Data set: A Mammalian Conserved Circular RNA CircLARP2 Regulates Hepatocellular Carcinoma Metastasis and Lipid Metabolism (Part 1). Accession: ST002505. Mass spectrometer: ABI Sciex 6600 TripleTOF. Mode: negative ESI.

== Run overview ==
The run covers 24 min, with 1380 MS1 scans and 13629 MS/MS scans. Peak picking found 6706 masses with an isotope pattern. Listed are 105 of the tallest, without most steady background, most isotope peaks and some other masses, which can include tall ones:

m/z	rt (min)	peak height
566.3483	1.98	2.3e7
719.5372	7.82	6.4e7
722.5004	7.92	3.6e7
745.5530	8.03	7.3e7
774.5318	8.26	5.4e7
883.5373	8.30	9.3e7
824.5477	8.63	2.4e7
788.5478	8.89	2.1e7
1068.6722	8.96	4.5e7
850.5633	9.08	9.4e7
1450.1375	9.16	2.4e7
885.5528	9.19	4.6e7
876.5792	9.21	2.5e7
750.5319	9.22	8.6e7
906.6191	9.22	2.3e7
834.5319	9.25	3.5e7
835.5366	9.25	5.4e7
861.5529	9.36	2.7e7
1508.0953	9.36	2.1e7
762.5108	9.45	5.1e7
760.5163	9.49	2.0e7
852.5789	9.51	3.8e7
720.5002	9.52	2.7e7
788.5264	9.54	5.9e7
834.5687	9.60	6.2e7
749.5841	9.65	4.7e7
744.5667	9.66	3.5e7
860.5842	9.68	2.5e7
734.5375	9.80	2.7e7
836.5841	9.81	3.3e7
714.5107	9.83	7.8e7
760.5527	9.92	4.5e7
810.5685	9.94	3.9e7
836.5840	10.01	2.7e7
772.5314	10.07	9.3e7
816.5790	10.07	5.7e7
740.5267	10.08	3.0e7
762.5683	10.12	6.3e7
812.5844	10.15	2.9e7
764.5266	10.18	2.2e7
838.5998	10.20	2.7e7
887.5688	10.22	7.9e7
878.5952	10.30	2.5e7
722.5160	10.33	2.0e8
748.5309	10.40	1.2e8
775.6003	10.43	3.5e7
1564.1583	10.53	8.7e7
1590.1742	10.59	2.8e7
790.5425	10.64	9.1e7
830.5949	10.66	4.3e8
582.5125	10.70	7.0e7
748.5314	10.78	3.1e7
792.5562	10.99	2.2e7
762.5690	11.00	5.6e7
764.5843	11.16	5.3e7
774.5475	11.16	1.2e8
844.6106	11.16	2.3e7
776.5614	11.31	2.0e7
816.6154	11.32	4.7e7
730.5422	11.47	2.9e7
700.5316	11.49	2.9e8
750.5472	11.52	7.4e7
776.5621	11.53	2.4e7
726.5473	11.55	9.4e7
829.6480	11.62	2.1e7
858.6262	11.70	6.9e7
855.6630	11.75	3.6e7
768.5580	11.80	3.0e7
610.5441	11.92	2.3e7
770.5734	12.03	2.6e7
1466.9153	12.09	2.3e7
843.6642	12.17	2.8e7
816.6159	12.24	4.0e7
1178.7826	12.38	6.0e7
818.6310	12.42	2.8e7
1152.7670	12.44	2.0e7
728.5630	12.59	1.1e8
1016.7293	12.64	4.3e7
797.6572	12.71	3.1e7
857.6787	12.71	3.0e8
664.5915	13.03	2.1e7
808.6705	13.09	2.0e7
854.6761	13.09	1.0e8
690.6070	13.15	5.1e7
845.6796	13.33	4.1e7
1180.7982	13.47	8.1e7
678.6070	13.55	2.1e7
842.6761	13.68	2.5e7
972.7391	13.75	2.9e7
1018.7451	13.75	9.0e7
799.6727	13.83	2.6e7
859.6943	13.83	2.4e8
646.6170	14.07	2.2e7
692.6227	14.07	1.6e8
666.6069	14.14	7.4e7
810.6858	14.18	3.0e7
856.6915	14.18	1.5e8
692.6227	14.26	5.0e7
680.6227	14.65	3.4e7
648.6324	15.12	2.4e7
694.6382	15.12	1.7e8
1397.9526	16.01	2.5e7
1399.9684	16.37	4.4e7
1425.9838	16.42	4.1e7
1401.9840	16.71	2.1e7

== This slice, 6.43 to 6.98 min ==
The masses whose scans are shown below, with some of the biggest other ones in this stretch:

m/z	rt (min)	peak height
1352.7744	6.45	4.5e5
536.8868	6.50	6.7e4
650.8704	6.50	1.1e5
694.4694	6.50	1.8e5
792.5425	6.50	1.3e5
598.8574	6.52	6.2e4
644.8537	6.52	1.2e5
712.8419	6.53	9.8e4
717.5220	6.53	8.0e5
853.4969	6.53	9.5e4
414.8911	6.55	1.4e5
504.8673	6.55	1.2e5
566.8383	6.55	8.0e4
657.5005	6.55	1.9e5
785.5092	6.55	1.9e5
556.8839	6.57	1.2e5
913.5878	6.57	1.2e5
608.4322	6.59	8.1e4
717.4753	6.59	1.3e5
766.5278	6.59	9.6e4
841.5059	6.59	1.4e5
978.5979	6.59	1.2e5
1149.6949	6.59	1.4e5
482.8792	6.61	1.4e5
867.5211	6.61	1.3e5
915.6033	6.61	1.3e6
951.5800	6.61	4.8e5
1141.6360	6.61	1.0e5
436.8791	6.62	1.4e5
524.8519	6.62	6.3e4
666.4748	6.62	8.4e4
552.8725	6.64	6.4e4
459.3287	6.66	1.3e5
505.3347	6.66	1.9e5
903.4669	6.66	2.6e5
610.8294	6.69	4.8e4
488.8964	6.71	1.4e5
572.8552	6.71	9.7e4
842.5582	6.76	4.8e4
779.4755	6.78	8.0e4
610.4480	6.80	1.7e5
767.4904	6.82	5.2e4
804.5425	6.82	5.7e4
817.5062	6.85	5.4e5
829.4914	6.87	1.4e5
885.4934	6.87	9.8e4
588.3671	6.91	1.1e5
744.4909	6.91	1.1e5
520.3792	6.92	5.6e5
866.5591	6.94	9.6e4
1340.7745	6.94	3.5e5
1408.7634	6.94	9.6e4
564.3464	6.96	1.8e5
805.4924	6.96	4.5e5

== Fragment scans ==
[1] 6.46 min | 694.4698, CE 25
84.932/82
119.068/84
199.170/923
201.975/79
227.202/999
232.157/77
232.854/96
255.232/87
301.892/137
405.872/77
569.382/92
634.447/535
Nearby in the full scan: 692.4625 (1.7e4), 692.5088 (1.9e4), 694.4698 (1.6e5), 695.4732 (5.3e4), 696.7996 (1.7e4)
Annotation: phosphatidylcholine; PC 12:0_14:0; C34H68NO8P; [M+HCOO]-.

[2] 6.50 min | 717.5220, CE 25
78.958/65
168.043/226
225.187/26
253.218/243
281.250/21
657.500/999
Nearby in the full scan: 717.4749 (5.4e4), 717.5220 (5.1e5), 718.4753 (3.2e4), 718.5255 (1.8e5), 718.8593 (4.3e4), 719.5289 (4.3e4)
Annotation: Peaks explained: 657.500 C36H70N2O6P-, 253.218 C16H29O2-, 168.043 C4H11NO4P-. sphingomyelin; SM 32:2;O2; C37H73N2O6P; [M+HCOO]-.

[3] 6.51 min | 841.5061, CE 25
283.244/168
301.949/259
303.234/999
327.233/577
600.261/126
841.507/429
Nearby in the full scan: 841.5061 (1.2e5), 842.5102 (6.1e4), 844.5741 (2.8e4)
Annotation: Composition C48H74O10P-; not identified further.

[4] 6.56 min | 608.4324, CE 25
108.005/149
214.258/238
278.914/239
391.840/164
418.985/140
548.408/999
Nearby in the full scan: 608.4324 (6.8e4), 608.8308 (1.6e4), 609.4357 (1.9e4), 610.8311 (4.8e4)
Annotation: Tentative composition C31H63NO8P-.

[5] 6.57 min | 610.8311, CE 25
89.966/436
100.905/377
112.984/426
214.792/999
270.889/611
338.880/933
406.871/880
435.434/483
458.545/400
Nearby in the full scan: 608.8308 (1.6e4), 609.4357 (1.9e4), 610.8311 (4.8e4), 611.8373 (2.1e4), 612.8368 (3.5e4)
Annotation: Reads as inorganic or metal-containing ion.

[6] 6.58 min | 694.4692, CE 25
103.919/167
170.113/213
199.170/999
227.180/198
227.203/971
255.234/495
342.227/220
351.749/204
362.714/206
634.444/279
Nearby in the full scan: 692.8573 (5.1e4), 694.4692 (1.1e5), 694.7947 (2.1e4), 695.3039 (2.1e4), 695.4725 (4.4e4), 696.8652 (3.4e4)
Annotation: [M+HCOO]- of PC 12:0_14:0, C34H68NO8P (rule-based lipid annotation).

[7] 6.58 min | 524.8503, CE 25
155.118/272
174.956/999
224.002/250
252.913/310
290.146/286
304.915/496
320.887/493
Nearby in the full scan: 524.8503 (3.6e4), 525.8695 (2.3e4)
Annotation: Reads as inorganic or metal-containing ion.

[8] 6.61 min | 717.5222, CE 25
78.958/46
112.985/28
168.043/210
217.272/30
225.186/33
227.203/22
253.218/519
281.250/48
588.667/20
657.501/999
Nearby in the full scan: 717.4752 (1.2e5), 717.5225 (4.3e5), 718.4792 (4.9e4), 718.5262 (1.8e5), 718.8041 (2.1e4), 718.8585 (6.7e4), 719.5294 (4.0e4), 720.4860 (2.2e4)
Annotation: SM 32:2;O2, C37H73N2O6P, [M+HCOO]-; sphingomyelin by its class-specific fragments. Sum composition; the individual chains are not resolved.

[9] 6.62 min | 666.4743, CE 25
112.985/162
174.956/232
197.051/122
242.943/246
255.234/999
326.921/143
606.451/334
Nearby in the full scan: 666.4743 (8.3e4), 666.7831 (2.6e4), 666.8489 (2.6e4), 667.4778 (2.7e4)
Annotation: Precursor loses C2H4O2 to 606.451. Assigned product ions: 606.451 C32H65NO7P-, 255.234 C16H31O2-. Probably PC O-25:0, C33H68NO7P, as [M+HCOO]-.

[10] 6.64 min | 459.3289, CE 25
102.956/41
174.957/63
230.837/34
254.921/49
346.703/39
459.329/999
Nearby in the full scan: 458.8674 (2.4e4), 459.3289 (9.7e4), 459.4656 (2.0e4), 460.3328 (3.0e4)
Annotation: Tentative composition C32H43O2-. Another ion of the same compound would help confirm this.

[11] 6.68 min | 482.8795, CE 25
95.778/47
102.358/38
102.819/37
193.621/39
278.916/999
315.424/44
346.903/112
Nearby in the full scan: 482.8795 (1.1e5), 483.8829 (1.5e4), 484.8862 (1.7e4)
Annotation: Reads as inorganic or metal-containing ion. A better scan would help confirm this.

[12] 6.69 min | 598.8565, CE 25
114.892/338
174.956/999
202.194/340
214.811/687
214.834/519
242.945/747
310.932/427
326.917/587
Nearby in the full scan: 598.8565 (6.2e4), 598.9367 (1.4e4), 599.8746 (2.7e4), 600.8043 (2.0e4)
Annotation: Reads as inorganic or metal-containing ion.

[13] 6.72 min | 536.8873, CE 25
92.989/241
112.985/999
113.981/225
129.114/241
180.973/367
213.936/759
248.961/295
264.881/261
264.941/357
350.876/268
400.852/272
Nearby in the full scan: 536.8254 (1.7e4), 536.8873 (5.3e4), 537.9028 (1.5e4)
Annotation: Reads as inorganic or metal-containing ion.

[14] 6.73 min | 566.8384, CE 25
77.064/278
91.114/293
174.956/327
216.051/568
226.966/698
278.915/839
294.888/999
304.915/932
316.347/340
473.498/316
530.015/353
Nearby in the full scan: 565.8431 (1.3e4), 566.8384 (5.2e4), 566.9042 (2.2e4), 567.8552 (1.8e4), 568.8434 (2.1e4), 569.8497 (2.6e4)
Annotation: Reads as inorganic or metal-containing ion.

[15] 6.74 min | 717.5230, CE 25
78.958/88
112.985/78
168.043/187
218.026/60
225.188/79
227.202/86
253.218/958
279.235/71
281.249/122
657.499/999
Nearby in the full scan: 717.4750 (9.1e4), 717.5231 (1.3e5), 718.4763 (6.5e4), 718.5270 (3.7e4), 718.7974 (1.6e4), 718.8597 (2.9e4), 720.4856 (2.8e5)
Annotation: Lipid: SM 32:2;O2 (C37H73N2O6P, [M+HCOO]-).

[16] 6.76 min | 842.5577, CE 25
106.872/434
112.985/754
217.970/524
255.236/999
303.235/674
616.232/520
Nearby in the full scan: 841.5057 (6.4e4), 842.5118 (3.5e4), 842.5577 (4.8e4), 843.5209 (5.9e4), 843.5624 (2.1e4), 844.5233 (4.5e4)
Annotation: Tentative composition C45H81NO11P-. Some main peaks are unassigned, so the spectrum may be mixed.

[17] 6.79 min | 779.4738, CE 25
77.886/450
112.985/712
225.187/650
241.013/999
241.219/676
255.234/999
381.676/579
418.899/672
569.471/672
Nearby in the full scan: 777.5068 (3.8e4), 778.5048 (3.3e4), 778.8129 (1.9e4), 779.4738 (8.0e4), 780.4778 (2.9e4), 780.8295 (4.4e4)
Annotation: The fragments point to phosphatidylinositol: PI 14:1_16:0, C39H73O13P, [M-H]-.

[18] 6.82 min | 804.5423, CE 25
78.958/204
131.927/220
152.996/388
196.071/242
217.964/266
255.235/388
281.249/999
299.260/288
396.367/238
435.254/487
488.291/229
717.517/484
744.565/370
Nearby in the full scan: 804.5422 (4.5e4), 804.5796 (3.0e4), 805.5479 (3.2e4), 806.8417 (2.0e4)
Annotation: Peaks explained: 299.260 C18H35O3-, 281.249 C18H33O2-, 152.996 C3H6O5P-. Probably PS 36:1;O, C42H80NO11P, as [M-H]-.

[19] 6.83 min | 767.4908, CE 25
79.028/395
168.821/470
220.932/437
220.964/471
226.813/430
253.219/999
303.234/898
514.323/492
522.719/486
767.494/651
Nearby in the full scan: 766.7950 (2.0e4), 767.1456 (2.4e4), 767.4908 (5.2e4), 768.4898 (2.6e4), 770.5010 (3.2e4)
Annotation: Assigned ions: 303.234 C20H31O2-, 253.219 C16H29O2-. Tentative composition C42H72O10P-.

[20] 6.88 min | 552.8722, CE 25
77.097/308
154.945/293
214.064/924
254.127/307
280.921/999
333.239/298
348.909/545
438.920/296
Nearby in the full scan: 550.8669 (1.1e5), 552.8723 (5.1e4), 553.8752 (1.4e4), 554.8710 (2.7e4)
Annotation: Reads as inorganic or metal-containing ion. A better scan would help confirm this.

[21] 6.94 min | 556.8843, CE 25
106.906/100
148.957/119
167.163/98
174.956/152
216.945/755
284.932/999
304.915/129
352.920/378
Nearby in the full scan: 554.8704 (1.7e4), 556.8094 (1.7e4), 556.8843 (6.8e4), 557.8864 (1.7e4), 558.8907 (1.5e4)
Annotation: Reads as inorganic or metal-containing ion.

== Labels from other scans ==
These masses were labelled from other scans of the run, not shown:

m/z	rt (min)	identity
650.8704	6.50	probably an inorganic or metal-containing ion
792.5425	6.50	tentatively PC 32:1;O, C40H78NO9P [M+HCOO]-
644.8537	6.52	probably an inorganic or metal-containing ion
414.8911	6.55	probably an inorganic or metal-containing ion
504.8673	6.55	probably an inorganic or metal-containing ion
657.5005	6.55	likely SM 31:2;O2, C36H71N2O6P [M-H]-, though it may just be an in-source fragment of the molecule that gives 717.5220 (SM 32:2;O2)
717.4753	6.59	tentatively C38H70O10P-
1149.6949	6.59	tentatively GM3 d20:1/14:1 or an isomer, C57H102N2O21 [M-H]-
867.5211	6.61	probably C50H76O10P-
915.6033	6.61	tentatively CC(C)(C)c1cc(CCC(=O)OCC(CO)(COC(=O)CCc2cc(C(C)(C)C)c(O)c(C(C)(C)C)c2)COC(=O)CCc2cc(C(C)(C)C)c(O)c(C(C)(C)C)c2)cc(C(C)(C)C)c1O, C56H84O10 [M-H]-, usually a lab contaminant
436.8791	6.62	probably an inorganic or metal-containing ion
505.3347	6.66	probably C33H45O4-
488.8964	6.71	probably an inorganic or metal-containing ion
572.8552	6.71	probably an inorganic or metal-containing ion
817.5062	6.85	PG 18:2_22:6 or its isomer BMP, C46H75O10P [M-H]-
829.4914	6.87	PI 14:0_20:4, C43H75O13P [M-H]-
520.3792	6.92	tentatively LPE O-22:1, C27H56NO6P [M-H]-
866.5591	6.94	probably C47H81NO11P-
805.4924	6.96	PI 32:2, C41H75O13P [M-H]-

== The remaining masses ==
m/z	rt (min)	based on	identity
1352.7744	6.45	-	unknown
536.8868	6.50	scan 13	probably an inorganic or metal-containing ion
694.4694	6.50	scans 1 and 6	PC 12:0_14:0, C34H68NO8P [M+HCOO]-
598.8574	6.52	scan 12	probably an inorganic or metal-containing ion
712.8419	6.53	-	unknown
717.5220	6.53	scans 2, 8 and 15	SM 32:2;O2, C37H73N2O6P [M+HCOO]-
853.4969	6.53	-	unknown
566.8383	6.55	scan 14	probably an inorganic or metal-containing ion
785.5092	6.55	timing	probably [M+HCOO+HCOONa]- of the molecule that gives 717.5220 (SM 32:2;O2)
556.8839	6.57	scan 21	probably an inorganic or metal-containing ion
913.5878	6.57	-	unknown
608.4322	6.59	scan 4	tentatively C31H63NO8P-
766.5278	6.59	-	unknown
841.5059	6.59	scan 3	C48H74O10P-
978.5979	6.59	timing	probably [M+NO3]- of the molecule that gives 915.6033 (C56H84O10), usually a lab contaminant
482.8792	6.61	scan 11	probably an inorganic or metal-containing ion
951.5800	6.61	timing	probably [M+Cl]- of the molecule that gives 915.6033 (C56H84O10), usually a lab contaminant
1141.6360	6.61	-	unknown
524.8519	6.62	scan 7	probably an inorganic or metal-containing ion
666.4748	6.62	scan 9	likely PC O-25:0, C33H68NO7P [M+HCOO]-
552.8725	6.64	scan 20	probably an inorganic or metal-containing ion
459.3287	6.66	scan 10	tentatively C32H43O2-
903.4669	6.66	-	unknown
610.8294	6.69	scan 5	probably an inorganic or metal-containing ion
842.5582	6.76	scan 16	tentatively C45H81NO11P- (the spectrum may be mixed)
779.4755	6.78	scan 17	PI 14:1_16:0, C39H73O13P [M-H]-
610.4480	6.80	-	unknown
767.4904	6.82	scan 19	tentatively C42H72O10P-
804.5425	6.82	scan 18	likely PS 36:1;O, C42H80NO11P [M-H]-
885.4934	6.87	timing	probably [M-H+HCOONa]- of the molecule that gives 817.5062 (PG 18:2_22:6 or its isomer BMP)
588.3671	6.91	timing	probably [M-H+HCOONa]- of the molecule that gives 520.3792 (tentatively LPE O-22:1)
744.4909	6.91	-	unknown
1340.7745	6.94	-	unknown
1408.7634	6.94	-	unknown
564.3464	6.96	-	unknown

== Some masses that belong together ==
- At 6.53 min, 2 masses probably come from one molecule, SM 32:2;O2 (C37H73N2O6P): 717.5220 [M+HCOO]- and 785.5092 [M+HCOO+HCOONa]-.
- At 6.61 min, 3 masses probably come from one molecule, tentatively CC(C)(C)c1cc(CCC(=O)OCC(CO)(COC(=O)CCc2cc(C(C)(C)C)c(O)c(C(C)(C)C)c2)COC(=O)CCc2cc(C(C)(C)C)c(O)c(C(C)(C)C)c2)cc(C(C)(C)C)c1O (C56H84O10), usually a lab contaminant: 915.6033 [M-H]-, 951.5800 [M+Cl]- and 978.5979 [M+NO3]-.
- At 6.85 min, 2 masses probably come from one molecule, PG 18:2_22:6 or its isomer BMP (C46H75O10P): 817.5062 [M-H]- and 885.4934 [M-H+HCOONa]-.
- At 6.92 min, 2 masses probably come from one molecule, tentatively LPE O-22:1 (C27H56NO6P): 520.3792 [M-H]- and 588.3671 [M-H+HCOONa]-.